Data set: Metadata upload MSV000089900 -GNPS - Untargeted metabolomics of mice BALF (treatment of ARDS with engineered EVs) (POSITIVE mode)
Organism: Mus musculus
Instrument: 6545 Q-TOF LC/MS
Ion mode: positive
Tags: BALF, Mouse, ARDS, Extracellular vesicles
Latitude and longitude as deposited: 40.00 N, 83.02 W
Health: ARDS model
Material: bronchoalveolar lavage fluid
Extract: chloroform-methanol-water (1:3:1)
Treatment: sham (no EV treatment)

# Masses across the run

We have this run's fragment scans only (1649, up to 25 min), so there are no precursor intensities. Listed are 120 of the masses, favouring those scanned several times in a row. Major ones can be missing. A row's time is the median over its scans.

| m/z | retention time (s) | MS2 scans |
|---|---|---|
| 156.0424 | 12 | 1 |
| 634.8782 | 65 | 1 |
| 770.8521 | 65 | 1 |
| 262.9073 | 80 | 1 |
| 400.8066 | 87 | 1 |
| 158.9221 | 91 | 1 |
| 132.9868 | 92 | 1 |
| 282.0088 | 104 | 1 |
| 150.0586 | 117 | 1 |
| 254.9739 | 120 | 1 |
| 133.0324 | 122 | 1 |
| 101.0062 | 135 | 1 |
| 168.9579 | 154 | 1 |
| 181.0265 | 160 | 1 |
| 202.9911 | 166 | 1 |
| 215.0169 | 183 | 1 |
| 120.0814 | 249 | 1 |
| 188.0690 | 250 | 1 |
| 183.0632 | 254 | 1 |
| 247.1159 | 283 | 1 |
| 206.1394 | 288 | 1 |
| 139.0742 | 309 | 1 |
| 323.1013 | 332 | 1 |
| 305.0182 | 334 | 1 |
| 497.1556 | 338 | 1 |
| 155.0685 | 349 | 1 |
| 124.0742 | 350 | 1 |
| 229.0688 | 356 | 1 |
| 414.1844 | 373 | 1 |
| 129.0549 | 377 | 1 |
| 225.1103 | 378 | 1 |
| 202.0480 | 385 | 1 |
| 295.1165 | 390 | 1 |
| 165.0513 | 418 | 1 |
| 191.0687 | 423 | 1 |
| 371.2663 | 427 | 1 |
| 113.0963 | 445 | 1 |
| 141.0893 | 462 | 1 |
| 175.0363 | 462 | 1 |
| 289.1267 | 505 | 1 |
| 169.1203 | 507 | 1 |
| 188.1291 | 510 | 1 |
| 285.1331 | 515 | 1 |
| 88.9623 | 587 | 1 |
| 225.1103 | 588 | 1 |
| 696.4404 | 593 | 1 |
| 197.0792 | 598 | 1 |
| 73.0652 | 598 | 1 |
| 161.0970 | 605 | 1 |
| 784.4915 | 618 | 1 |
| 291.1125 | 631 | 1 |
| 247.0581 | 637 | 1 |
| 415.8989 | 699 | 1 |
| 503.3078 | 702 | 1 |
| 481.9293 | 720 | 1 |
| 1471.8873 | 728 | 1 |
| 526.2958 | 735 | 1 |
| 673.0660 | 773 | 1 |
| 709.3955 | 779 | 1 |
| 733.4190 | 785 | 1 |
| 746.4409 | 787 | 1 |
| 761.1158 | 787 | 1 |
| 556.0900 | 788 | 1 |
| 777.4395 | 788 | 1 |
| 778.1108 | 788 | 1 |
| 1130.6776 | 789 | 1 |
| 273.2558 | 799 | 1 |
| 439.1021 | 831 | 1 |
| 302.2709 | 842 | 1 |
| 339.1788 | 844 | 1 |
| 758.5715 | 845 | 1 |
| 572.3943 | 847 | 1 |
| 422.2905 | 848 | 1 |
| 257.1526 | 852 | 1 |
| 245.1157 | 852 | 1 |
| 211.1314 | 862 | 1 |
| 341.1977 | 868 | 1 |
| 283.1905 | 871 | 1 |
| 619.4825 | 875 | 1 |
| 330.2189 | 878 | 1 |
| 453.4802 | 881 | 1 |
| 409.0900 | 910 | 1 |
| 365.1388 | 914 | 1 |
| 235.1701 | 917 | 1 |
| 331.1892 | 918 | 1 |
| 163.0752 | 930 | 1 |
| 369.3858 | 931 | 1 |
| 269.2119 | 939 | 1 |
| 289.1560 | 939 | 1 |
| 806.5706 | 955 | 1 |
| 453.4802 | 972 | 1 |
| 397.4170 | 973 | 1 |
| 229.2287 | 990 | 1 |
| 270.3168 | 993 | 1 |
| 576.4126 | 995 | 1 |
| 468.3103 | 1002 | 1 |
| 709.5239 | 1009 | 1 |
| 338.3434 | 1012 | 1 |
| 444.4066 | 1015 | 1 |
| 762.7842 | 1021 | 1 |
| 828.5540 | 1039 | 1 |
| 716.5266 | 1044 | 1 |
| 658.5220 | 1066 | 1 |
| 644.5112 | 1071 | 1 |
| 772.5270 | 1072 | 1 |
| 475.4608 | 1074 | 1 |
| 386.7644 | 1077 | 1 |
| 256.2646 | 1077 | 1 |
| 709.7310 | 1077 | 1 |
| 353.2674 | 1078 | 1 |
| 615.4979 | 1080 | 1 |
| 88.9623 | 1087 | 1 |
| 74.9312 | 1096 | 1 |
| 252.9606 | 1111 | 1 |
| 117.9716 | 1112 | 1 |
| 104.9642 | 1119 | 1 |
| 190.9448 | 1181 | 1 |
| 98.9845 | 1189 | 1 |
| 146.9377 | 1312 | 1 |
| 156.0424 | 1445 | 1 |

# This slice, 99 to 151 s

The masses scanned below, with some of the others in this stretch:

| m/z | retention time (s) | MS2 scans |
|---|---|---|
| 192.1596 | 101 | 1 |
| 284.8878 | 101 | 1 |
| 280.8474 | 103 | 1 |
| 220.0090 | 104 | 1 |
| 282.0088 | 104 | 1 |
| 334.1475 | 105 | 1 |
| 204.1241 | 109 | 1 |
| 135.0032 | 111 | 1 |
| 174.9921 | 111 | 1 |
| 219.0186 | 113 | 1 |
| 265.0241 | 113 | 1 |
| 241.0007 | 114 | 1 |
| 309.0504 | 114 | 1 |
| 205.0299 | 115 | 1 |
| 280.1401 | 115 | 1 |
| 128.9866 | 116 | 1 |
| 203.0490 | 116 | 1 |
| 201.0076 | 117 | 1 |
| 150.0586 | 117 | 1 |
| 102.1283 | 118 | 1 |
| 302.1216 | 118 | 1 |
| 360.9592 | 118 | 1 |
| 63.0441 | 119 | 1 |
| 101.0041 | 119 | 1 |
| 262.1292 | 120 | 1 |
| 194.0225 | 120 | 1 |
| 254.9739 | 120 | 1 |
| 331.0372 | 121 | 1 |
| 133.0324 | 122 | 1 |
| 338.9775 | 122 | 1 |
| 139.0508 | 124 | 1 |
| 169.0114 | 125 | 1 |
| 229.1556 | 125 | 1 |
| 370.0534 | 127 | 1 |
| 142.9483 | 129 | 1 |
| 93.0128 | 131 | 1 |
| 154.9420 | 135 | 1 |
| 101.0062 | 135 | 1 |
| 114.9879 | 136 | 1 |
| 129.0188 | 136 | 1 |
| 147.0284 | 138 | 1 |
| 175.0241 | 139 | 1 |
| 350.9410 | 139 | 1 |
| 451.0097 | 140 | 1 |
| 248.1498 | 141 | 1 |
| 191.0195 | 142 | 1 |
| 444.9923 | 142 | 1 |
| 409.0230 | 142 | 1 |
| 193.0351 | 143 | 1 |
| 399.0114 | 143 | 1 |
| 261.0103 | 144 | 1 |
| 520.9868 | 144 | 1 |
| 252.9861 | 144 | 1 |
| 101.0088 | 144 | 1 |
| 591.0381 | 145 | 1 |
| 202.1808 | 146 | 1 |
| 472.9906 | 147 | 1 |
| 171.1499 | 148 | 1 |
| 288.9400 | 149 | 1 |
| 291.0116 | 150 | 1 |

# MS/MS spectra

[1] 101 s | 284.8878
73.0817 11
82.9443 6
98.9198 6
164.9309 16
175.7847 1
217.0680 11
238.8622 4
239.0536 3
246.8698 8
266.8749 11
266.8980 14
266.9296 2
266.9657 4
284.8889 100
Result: Reads as inorganic or metal-containing ion.

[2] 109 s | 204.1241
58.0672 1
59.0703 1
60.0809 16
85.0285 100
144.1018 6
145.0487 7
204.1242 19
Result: Composition C9H18NO4+; not identified further. Likely class: Carboxylic acids and derivatives.
Annotated peaks: m/z 60.0809 C3H10N+; m/z 85.0285 C4H5O2+; m/z 144.1018 C7H14NO2+; m/z 204.1242 C9H18NO4+ precursor

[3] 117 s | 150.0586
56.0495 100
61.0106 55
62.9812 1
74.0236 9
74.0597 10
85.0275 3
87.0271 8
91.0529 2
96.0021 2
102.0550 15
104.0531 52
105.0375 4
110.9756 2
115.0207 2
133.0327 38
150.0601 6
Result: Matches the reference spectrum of Methionine. Formula C5H11NO2S, ion [M+H]+, structure C(CC(N)C(=O)O)SC. Compound class: Organic acids and derivatives / Carboxylic acids and derivatives.
Annotated peaks: m/z 56.0495 C3H6N+; m/z 61.0106 C2H5S+; m/z 74.0236 C2H4NO2+; m/z 74.0597 C3H8NO+; m/z 87.0271 C4H7S+; m/z 102.0550 C4H8NO2+; m/z 104.0531 C4H10NS+; m/z 105.0375 C4H9OS+; m/z 133.0327 C5H9O2S+; m/z 150.0601 C5H12NO2S+ precursor

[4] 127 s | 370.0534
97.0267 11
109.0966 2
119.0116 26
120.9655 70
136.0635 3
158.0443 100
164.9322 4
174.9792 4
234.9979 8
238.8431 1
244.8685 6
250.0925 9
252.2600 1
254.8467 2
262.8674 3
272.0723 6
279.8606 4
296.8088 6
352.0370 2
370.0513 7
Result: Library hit: adenosine 5'-monophosphate; C10H14N5O7P; [M+Na]+; C1(O)C(O)C(COP(=O)(O)O)OC1n1cnc2c(N)ncnc21.
Annotated peaks: m/z 97.0267 C3H6NaO2+; m/z 234.9979 C5H9NaO7P+; m/z 250.0925 C8H13N5NaO3+; m/z 370.0513 C10H14N5NaO7P+ precursor

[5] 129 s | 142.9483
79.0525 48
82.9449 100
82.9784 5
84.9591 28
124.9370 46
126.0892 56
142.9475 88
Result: Reads as inorganic or metal-containing ion.

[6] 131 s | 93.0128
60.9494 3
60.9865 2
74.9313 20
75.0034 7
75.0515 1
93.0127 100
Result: Reads as inorganic or metal-containing ion.

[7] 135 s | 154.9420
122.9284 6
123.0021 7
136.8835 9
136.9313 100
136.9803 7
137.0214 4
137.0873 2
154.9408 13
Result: Reads as inorganic or metal-containing ion.

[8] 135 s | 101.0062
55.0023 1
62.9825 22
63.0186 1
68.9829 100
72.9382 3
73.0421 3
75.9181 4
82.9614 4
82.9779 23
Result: Reads as inorganic or metal-containing ion.

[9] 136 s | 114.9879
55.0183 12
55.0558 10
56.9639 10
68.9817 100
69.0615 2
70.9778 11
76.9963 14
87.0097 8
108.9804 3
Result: Reads as inorganic or metal-containing ion.

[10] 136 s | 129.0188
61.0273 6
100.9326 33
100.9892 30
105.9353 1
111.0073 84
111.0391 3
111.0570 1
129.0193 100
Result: Likely formula C5H4O4 ([M+H]+, ion C5H5O4+).
Structure candidates for C5H4O4 [M+H]+, most likely first: O=c1cc(O)occ1O (in silico): 0.15; 4,6-dihydroxypyran-2-one, O=c1cc(O)cc(O)o1: 0.07; something else: 0.78
Annotated peaks: m/z 111.0073 C5H3O3+; m/z 129.0193 C5H5O4+ precursor

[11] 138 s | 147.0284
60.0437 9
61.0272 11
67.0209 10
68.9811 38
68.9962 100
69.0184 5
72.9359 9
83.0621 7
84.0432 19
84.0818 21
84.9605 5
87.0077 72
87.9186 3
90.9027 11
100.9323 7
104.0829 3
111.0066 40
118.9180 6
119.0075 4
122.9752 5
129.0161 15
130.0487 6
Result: Losses from the precursor: 2 H2O to 111.0066, C2H4O2 to 87.0077, C6H6 to 68.9811, C3H2O3 to 61.0272.

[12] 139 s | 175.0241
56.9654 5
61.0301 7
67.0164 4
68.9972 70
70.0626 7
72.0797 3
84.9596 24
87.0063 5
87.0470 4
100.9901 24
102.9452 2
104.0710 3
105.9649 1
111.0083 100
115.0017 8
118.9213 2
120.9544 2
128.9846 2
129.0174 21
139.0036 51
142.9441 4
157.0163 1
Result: Composition C6H7O6+; not identified further. Likely class: Carboxylic acids and derivatives. A better scan would help confirm this.
Annotated peaks: m/z 68.9972 C3HO2+; m/z 111.0083 C5H3O3+

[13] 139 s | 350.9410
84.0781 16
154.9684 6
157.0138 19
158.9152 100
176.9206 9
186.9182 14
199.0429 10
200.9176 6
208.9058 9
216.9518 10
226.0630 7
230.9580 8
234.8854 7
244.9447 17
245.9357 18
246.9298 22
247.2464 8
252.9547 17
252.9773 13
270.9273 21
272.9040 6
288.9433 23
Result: Reads as inorganic or metal-containing ion.

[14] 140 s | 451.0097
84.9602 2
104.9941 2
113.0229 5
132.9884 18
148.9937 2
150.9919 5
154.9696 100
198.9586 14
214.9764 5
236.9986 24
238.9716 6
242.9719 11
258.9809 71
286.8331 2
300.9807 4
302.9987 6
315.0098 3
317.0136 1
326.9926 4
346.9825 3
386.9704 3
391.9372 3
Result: Reads as inorganic or metal-containing ion.

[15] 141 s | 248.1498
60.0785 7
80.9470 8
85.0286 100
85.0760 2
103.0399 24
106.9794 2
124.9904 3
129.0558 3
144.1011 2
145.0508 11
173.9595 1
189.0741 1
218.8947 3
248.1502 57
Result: CAR 4:0;O, C11H21NO5, [M+H]+ (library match).
Annotated peaks: m/z 85.0286 C4H5O2+; m/z 103.0399 C4H7O3+; m/z 248.1502 C11H22NO5+ precursor

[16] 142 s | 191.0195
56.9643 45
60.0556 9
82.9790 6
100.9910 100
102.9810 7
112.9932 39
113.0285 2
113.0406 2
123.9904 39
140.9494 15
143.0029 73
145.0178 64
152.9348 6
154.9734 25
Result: Likely formula C6H6O7 ([M+H]+, ion C6H7O7+). Much of the strong signal is not assigned to this ion.

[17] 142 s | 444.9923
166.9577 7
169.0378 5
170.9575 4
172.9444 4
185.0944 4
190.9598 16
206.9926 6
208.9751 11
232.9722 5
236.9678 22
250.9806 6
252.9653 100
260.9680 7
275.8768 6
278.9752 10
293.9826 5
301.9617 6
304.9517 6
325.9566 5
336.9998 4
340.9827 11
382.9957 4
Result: Reads as inorganic or metal-containing ion.

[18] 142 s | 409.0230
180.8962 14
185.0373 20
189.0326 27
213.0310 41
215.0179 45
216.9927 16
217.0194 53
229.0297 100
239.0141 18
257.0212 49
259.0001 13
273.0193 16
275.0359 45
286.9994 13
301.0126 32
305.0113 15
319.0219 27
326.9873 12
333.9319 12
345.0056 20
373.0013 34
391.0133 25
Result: Reads as iron adduct ion (FeC16H17O9+).

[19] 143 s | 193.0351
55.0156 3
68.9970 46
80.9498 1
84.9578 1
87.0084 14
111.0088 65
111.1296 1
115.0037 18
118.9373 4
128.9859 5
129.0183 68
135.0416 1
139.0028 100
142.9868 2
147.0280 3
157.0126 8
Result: [M+H]+, C6H8O7, C(O)(CC(=O)O)(CC(=O)O)C(=O)O, Citric acid [level 2].
Annotated peaks: m/z 68.9970 C3HO2+; m/z 87.0084 C3H3O3+; m/z 111.0088 C5H3O3+; m/z 115.0037 C4H3O4+; m/z 129.0183 C5H5O4+; m/z 157.0126 C6H5O5+

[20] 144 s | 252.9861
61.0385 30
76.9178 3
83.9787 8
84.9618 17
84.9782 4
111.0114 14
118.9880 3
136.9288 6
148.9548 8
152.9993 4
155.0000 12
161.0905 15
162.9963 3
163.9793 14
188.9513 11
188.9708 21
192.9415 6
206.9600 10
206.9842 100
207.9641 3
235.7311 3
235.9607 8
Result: Reads as inorganic or metal-containing ion.

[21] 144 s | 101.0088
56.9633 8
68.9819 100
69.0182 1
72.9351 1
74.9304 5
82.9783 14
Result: Reads as inorganic or metal-containing ion. A better scan would help confirm this.

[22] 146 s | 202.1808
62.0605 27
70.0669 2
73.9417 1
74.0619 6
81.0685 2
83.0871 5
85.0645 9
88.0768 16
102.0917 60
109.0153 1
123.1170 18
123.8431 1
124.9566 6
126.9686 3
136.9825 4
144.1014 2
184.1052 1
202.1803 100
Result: Tentatively 4-Hydroxy-1-(2-hydroxyethyl)-2,2,6,6-tetramethylpiperidine, CC1(C)CC(O)CC(C)(C)N1CCO (C11H23NO2, [M+H]+). Likely class: Piperidines. A better scan would help confirm this.
Structure candidates for C11H23NO2 [M+H]+, most likely first: 4-Hydroxy-1-(2-hydroxyethyl)-2,2,6,6-tetramethylpiperidine, CC1(C)CC(O)CC(C)(C)N1CCO: 0.68; 1-(2-hydroxyethyl)-2,2,5,5-tetramethylpiperidin-4-ol, CC1(C)CN(CCO)C(C)(C)CC1O: 0.06; 1-(2-hydroxyethyl)-2,2,5,6-tetramethylpiperidin-4-ol, CC1C(O)CC(C)(C)N(CCO)C1C: 0.04; something else: 0.22
Annotated peaks: m/z 62.0605 C2H8NO+; m/z 85.0645 C5H9O+; m/z 88.0768 C4H10NO+; m/z 102.0917 C5H12NO+; m/z 123.1170 C9H15+; m/z 202.1803 C11H24NO2+ precursor

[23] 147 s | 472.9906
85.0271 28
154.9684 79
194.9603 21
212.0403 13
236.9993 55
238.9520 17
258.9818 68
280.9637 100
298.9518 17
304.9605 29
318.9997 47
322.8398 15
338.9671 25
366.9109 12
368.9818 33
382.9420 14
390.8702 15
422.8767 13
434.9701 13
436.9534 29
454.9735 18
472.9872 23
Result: Reads as inorganic or metal-containing ion.

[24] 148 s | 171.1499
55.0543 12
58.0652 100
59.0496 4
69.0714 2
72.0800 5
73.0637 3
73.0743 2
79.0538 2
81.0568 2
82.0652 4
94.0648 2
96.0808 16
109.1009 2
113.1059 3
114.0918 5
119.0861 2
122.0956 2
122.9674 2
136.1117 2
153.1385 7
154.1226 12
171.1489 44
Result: Likely formula C9H18N2O ([M+H]+, ion C9H19N2O+).
Structure candidates for C9H18N2O [M+H]+, most likely first: CC1(C)CC(=NO)CC(C)(C)N1: 0.38; something else: 0.62
Annotated peaks: m/z 55.0543 C4H7+; m/z 58.0652 C3H8N+; m/z 72.0800 C4H10N+; m/z 82.0652 C5H8N+; m/z 96.0808 C6H10N+; m/z 114.0918 C6H12NO+; m/z 153.1385 C9H17N2+; m/z 154.1226 C9H16NO+; m/z 171.1489 C9H19N2O+ precursor

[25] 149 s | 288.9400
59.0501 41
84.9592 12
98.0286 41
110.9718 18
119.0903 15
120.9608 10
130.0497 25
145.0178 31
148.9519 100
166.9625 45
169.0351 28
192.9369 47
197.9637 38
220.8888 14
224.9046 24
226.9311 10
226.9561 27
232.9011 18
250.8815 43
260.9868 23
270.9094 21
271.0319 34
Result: Reads as inorganic or metal-containing ion.

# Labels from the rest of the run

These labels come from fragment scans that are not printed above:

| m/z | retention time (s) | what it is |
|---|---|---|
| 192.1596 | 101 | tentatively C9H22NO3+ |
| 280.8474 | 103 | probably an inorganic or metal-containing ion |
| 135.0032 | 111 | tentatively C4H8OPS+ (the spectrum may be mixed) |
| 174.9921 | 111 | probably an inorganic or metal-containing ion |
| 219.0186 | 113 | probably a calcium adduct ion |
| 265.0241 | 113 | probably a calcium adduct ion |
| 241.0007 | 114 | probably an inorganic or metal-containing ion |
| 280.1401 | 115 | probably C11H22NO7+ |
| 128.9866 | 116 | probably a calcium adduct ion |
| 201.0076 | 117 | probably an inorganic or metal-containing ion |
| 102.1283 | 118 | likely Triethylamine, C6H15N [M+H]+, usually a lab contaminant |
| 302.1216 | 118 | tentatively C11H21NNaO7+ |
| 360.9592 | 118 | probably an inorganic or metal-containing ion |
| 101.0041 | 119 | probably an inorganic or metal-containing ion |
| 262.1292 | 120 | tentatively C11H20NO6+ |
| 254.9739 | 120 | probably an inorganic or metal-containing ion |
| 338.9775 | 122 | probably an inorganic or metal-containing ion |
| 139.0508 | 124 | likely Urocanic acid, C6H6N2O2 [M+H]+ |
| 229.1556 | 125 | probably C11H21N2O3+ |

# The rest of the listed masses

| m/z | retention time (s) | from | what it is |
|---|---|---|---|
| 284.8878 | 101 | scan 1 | probably an inorganic or metal-containing ion |
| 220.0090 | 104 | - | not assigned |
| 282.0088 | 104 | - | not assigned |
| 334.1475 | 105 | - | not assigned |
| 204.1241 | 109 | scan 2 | C9H18NO4+ |
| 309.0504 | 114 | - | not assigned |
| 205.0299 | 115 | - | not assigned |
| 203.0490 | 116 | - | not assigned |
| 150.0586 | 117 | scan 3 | putatively Methionine, C5H11NO2S [M+H]+ |
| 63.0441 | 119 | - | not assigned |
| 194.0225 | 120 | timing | probably [M+2Na-H]+ of the molecule that gives 150.0586 (putatively Methionine) |
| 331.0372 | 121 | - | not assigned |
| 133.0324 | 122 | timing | probably [M+H-NH3]+ of the molecule that gives 150.0586 (putatively Methionine) |
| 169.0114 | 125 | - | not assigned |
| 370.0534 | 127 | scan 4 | putatively adenosine 5'-monophosphate, C10H14N5O7P [M+Na]+ |
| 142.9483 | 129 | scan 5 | probably an inorganic or metal-containing ion |
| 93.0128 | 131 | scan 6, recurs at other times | probably an inorganic or metal-containing ion (perhaps background, or a peak's tail) |
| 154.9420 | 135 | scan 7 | probably an inorganic or metal-containing ion |
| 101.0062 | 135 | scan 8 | probably an inorganic or metal-containing ion |
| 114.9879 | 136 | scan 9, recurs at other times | probably an inorganic or metal-containing ion (perhaps background, or a peak's tail) |
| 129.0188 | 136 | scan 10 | probably C5H4O4 [M+H]+ |
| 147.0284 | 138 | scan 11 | not assigned |
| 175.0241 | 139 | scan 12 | probably C6H7O6+ |
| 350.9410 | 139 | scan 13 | probably an inorganic or metal-containing ion |
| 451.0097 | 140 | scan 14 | probably an inorganic or metal-containing ion |
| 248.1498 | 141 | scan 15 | putatively CAR 4:0;O, C11H21NO5 [M+H]+ |
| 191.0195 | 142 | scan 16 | probably C6H6O7 [M+H]+ (the spectrum may be mixed) |
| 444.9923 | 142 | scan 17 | probably an inorganic or metal-containing ion |
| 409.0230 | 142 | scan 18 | probably an iron adduct ion |
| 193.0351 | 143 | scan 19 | putatively Citric acid, C6H8O7 [M+H]+ |
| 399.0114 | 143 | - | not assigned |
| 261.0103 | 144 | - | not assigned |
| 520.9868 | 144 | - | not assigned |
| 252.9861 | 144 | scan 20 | probably an inorganic or metal-containing ion |
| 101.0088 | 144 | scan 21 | probably an inorganic or metal-containing ion |
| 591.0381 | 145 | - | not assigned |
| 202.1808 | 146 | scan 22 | tentatively 4-Hydroxy-1-(2-hydroxyethyl)-2,2,6,6-tetramethylpiperidine, C11H23NO2 [M+H]+, usually a lab contaminant |
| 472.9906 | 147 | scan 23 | probably an inorganic or metal-containing ion |
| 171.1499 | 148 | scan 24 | probably C9H18N2O [M+H]+ |
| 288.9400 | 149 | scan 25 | probably an inorganic or metal-containing ion |
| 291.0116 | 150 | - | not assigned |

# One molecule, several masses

- At 117 s, 3 masses probably come from one molecule, putatively Methionine (C5H11NO2S): 150.0586 [M+H]+, 194.0225 [M+2Na-H]+ and 133.0324 [M+H-NH3]+.